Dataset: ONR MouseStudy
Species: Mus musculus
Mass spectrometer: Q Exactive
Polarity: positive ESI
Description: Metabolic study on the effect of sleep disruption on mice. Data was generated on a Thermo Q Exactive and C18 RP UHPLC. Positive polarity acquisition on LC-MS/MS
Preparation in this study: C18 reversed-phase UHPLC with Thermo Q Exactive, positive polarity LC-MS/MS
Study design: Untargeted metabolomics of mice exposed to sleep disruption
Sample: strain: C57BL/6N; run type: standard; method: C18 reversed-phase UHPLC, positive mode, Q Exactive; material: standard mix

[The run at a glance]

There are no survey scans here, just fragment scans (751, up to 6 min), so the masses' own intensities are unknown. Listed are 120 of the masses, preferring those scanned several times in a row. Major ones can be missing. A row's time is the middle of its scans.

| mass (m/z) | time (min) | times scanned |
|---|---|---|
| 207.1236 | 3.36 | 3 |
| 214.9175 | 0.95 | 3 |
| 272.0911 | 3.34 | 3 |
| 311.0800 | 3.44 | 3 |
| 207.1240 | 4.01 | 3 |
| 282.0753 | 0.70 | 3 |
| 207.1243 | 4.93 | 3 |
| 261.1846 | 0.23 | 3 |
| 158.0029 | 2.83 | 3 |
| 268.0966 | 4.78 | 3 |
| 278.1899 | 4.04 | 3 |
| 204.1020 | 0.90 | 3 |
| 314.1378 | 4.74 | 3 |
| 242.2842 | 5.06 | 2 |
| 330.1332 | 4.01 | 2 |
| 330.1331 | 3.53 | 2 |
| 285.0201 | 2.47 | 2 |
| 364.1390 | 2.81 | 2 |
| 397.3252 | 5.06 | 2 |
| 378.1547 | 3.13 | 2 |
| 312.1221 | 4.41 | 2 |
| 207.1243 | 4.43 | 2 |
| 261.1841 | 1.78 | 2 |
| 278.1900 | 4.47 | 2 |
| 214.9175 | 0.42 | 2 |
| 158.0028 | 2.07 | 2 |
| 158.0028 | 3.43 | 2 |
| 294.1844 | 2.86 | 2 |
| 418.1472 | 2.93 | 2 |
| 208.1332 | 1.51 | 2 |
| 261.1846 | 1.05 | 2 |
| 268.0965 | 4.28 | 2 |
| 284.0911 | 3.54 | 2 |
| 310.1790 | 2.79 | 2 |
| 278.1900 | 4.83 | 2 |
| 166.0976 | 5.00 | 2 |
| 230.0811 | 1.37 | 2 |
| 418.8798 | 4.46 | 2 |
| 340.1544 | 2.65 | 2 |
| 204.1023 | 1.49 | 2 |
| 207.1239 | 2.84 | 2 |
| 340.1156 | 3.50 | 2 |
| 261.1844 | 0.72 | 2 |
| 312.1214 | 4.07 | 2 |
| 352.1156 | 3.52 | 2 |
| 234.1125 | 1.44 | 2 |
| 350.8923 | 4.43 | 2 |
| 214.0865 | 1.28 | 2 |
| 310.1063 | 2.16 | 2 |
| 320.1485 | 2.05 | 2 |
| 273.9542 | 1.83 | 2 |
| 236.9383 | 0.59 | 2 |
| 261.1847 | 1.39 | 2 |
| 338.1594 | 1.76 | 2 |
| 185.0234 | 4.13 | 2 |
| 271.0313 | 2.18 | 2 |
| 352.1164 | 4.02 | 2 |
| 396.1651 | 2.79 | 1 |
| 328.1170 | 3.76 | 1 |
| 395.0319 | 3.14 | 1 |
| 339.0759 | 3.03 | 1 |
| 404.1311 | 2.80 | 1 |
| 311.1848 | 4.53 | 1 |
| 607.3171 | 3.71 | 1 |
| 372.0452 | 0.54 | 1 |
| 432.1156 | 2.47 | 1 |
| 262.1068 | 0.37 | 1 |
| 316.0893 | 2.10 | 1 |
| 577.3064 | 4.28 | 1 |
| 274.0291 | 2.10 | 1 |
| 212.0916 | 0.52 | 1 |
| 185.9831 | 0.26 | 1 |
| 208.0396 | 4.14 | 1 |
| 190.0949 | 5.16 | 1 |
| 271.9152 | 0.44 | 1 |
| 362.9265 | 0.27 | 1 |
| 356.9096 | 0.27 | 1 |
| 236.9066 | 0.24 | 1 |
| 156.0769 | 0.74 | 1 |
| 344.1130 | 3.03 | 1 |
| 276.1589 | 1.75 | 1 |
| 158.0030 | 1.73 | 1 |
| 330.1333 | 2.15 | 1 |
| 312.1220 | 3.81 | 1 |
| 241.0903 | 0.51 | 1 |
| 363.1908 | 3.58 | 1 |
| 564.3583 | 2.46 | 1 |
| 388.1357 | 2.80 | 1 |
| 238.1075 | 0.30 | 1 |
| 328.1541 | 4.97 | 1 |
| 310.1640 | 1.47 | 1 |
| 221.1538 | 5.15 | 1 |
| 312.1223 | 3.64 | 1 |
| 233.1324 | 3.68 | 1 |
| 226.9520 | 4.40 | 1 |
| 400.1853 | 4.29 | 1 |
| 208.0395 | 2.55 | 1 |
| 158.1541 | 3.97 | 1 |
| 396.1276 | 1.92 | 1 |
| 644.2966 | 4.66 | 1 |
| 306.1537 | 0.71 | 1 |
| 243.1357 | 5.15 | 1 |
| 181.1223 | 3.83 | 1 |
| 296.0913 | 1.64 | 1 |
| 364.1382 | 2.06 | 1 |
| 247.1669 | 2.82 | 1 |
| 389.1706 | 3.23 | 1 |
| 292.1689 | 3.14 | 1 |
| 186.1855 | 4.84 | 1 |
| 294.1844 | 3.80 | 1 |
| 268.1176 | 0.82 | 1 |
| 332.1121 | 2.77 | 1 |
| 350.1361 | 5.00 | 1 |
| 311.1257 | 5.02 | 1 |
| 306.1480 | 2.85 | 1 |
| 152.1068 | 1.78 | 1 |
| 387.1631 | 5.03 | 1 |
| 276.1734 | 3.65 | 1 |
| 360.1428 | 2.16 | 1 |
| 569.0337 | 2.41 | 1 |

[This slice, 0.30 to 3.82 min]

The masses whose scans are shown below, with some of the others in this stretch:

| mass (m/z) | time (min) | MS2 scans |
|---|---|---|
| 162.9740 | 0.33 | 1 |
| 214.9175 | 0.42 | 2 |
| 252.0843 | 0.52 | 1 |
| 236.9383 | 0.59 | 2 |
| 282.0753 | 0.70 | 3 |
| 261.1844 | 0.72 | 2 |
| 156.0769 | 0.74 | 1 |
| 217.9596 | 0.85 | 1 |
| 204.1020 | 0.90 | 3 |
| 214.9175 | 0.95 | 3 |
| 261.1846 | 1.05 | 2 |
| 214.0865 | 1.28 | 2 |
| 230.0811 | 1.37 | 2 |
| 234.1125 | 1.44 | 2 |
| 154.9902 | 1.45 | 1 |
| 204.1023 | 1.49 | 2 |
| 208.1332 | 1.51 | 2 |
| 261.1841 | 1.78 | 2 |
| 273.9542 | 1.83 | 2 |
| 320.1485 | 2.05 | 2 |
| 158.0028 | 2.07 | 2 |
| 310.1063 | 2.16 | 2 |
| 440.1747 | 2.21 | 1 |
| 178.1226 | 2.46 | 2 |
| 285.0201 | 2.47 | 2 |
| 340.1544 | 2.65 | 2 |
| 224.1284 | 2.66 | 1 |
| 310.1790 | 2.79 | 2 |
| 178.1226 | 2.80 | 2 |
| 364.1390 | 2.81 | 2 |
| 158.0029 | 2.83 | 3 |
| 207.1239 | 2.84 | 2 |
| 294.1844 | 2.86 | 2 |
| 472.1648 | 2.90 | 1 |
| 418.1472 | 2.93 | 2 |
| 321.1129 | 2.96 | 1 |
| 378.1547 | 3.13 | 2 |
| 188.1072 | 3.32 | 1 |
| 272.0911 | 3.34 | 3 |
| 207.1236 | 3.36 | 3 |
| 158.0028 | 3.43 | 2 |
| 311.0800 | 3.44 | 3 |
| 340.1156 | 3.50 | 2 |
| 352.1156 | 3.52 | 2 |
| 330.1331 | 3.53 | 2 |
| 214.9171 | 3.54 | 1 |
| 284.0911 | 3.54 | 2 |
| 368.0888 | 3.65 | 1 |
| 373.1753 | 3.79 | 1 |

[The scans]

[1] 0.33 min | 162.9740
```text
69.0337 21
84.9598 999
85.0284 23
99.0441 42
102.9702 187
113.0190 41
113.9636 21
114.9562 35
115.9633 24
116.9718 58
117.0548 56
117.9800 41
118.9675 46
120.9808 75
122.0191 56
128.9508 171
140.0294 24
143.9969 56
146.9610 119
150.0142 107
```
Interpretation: Reads as inorganic or metal-containing ion. Confidence 0.80.

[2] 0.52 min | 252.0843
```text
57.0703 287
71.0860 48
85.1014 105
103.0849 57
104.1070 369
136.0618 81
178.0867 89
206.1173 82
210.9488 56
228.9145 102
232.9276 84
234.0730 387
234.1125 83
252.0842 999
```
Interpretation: Best ion formula, uncertain: C10H15NNaO5+. Another ion of the same compound would help confirm this. Confidence 0.68.
Peak assignments: 252.0842 = C10H15NNaO5+ (precursor); 234.0730 = C10H13NNaO4+ loss of H2O; 178.0867 = C10H12NO2+; 85.1014 = C6H13+; 71.0860 = C5H11+; 57.0703 = C4H9+

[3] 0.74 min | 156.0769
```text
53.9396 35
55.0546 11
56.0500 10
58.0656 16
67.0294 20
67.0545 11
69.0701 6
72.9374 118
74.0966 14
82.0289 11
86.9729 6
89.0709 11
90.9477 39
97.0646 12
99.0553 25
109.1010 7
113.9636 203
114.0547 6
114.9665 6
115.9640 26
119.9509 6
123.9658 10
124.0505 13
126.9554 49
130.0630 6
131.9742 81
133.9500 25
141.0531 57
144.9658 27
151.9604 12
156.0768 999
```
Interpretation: C6H10N3O2+; most likely C6H9N3O2 as [M+H]+. No structure assigned.

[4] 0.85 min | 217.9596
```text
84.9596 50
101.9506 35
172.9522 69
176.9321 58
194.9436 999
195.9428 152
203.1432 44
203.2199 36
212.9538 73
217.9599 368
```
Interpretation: Reads as inorganic or metal-containing ion. Confidence 0.80.

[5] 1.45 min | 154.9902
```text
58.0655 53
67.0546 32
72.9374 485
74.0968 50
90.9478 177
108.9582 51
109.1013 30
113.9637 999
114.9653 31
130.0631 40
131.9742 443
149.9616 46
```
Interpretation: Reads as inorganic or metal-containing ion. Confidence 0.80.

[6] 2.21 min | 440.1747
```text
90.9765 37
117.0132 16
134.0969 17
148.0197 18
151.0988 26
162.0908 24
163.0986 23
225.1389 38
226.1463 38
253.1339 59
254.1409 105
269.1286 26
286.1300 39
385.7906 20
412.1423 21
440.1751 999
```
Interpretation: Mass differences fit C2H4 to 412.1423.

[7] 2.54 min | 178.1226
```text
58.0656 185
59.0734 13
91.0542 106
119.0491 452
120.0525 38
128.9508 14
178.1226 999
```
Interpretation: The ion is C11H16NO+. Confidence 1.00.
Possible structures for C11H16NO [M]+ (probability): (3-formylphenyl)methyl-trimethylazanium, C[N+](C)(C)Cc1cccc(C=O)c1 18%; (2-formylphenyl)methyl-trimethylazanium, C[N+](C)(C)Cc1ccccc1C=O 18%; trimethyl(phenacyl)azanium, C[N+](C)(C)CC(=O)c1ccccc1 16%; (4-formylphenyl)methyl-trimethylazanium, C[N+](C)(C)Cc1ccc(C=O)cc1 4%; not listed 44%
Peak assignments: 178.1226 = C11H16NO+ (precursor); 119.0491 = C8H7O+ loss of C3H9N; 91.0542 = C7H7+ loss of C4H9NO; 58.0656 = C3H8N+

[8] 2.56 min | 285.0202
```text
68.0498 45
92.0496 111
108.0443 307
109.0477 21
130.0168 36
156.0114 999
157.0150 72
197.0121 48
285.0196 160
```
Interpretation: Best structure, with high confidence: Sulfachloropyridazine, Nc1ccc(S(=O)(=O)Nc2ccc(Cl)nn2)cc1 (C10H9ClN4O2S, [M+H]+). Confidence 0.91.
Possible structures for C10H9ClN4O2S [M+H]+ (probability): Sulfachloropyridazine, Nc1ccc(S(=O)(=O)Nc2ccc(Cl)nn2)cc1 91%; Sulfaclozine, Nc1ccc(S(=O)(=O)Nc2cncc(Cl)n2)cc1 4%; not listed 5%
Peak assignments: 285.0196 = C10H10ClN4O2S+ (precursor); 156.0114 = C6H6NO2S+ (*S(=O)(=O)c1ccc(N)cc1); 108.0443 = C6H6NO+; 92.0496 = C6H6N+ (*c1ccc(N)cc1); 68.0498 = C4H6N+

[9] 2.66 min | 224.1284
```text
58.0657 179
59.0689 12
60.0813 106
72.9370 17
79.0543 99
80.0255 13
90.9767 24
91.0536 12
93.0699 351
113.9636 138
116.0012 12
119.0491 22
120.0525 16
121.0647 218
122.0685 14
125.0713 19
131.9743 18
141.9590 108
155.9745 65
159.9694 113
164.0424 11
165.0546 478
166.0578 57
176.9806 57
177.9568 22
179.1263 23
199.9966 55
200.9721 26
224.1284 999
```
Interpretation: The ion is C12H18NO3+. Confidence 1.00.
Peak assignments: 224.1284 = C12H18NO3+ (precursor); 165.0546 = C9H9O3+ loss of C3H9N; 121.0647 = C8H9O+; 119.0491 = C8H7O+; 93.0699 = C7H9+; 79.0543 = C6H7+; 60.0813 = C3H10N+; 58.0657 = C3H8N+

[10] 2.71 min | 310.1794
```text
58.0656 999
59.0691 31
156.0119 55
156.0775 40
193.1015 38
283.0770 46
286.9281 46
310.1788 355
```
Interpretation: The ion is C20H24NO2+. Confidence 0.99.
Peak assignments: 310.1788 = C20H24NO2+ (precursor); 58.0656 = C3H8N+

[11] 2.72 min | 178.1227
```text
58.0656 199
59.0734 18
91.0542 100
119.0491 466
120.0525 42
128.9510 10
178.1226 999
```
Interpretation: The ion is C11H16NO+. Confidence 1.00. Likely class: Benzene and substituted derivatives.
Possible structures for C11H16NO [M]+ (probability): (3-formylphenyl)methyl-trimethylazanium, C[N+](C)(C)Cc1cccc(C=O)c1 18%; (2-formylphenyl)methyl-trimethylazanium, C[N+](C)(C)Cc1ccccc1C=O 18%; trimethyl(phenacyl)azanium, C[N+](C)(C)CC(=O)c1ccccc1 16%; (4-formylphenyl)methyl-trimethylazanium, C[N+](C)(C)Cc1ccc(C=O)cc1 4%; not listed 44%
Peak assignments: 178.1226 = C11H16NO+ (precursor); 119.0491 = C8H7O+ loss of C3H9N; 91.0542 = C7H7+ loss of C4H9NO; 58.0656 = C3H8N+

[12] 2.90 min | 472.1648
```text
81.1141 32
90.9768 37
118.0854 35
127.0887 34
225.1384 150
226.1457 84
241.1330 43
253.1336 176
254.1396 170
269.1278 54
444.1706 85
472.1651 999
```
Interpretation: Mass differences fit CO to 444.1706.

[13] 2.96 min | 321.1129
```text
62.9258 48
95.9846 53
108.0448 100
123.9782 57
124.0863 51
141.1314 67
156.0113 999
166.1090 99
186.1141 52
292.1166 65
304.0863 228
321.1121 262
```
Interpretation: C13H17N6O2S+; most likely C13H16N6O2S as [M+H]+. No structure assigned. Confidence 0.89.
Possible structures for C13H16N6O2S [M+H]+ (probability): Cc1cc(C)nc(NC(N)=NS(=O)(=O)c2ccc(N)cc2)n1 (in silico) 23%; not listed 77%
Peak assignments: 321.1121 = C13H17N6O2S+ (precursor); 304.0863 = C13H14N5O2S+ loss of NH3; 166.1090 = C7H12N5+; 156.0113 = C6H6NO2S+; 124.0863 = C6H10N3+; 108.0448 = C6H6NO+

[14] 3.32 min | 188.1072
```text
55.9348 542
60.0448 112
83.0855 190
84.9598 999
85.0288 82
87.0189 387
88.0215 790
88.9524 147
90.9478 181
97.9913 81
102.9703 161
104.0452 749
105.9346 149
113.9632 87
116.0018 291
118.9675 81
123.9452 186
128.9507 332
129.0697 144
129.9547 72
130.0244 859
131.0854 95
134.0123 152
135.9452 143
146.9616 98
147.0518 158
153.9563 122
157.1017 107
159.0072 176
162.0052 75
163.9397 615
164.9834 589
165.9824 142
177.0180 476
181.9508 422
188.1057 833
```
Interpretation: Best ion formula, uncertain: C12H14NO+. This scan alone may not settle the call. Much of the strong signal is not assigned to this ion.

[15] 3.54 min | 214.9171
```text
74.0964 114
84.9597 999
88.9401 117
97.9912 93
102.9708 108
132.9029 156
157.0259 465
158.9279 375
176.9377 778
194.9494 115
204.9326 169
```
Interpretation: Reads as inorganic or metal-containing ion. Confidence 0.80.

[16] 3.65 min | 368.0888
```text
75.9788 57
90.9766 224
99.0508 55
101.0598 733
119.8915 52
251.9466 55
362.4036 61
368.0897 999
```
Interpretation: C18H19KNO5+; most likely C18H19NO5 as [M+K]+. No structure assigned. Another ion of the same compound would help confirm this. Confidence 0.88.
Peak assignments: 368.0897 = C18H19KNO5+ (precursor); 101.0598 = C5H9O2+

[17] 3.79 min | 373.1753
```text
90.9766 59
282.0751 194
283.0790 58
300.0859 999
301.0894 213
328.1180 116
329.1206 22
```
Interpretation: Mass differences fit C2H7N to 328.1180. Ranked ion formulas (unconfirmed): C20H25N2O5+ 0.31.

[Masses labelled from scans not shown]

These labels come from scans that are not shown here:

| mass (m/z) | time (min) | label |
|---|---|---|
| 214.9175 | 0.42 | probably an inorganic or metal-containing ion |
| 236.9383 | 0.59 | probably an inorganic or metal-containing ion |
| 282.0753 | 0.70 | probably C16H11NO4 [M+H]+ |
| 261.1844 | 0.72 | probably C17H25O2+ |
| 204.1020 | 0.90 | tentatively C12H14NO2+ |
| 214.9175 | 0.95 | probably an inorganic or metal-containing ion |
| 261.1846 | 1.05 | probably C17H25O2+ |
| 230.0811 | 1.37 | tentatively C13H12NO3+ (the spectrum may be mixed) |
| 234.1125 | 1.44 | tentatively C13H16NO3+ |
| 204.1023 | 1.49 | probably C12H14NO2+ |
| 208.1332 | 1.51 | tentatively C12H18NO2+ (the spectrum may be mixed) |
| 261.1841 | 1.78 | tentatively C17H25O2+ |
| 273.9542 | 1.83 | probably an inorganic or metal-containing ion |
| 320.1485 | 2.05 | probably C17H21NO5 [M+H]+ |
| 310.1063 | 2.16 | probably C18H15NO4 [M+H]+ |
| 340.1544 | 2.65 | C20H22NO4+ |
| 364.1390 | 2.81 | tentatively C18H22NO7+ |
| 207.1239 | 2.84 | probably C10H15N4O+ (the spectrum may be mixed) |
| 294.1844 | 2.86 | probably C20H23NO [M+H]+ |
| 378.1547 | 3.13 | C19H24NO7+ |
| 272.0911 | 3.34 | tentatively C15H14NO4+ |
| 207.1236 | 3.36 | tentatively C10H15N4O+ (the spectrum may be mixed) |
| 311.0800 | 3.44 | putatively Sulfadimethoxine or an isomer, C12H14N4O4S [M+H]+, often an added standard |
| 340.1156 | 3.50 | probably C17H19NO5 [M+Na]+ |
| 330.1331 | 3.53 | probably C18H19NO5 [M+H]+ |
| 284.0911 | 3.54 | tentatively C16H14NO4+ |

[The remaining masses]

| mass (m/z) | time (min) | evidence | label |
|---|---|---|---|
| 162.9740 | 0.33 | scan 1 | probably an inorganic or metal-containing ion |
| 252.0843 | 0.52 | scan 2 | tentatively C10H15NNaO5+ |
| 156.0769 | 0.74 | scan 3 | probably C6H9N3O2 [M+H]+ |
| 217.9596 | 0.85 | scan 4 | probably an inorganic or metal-containing ion |
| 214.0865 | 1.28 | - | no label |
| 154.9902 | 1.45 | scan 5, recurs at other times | probably an inorganic or metal-containing ion (perhaps background, or a peak's tail) |
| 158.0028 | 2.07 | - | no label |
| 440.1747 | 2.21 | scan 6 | no label |
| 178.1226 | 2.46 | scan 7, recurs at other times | C11H16NO+ (perhaps background, or a peak's tail) |
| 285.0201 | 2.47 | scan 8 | Sulfachloropyridazine, C10H9ClN4O2S [M+H]+, often an added standard |
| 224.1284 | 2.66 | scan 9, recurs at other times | C12H18NO3+ (perhaps background, or a peak's tail) |
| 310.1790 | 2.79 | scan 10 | C20H24NO2+ |
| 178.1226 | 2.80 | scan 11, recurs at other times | C11H16NO+ (perhaps background, or a peak's tail) |
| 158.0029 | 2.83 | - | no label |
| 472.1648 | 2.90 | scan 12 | no label |
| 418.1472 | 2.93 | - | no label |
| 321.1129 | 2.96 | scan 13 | probably C13H16N6O2S [M+H]+ |
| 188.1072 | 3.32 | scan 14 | tentatively C12H14NO+ (the spectrum may be mixed) |
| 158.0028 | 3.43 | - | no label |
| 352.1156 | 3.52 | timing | probably [M+Na]+ of the molecule that gives 330.1331 (C18H19NO5) |
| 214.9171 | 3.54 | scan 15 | probably an inorganic or metal-containing ion |
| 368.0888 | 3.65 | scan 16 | probably C18H19NO5 [M+K]+ |
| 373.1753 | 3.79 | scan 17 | no label |

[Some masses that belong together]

- At 3.53 min, 2 masses probably come from one molecule, C18H19NO5: 330.1331 [M+H]+ and 352.1156 [M+Na]+.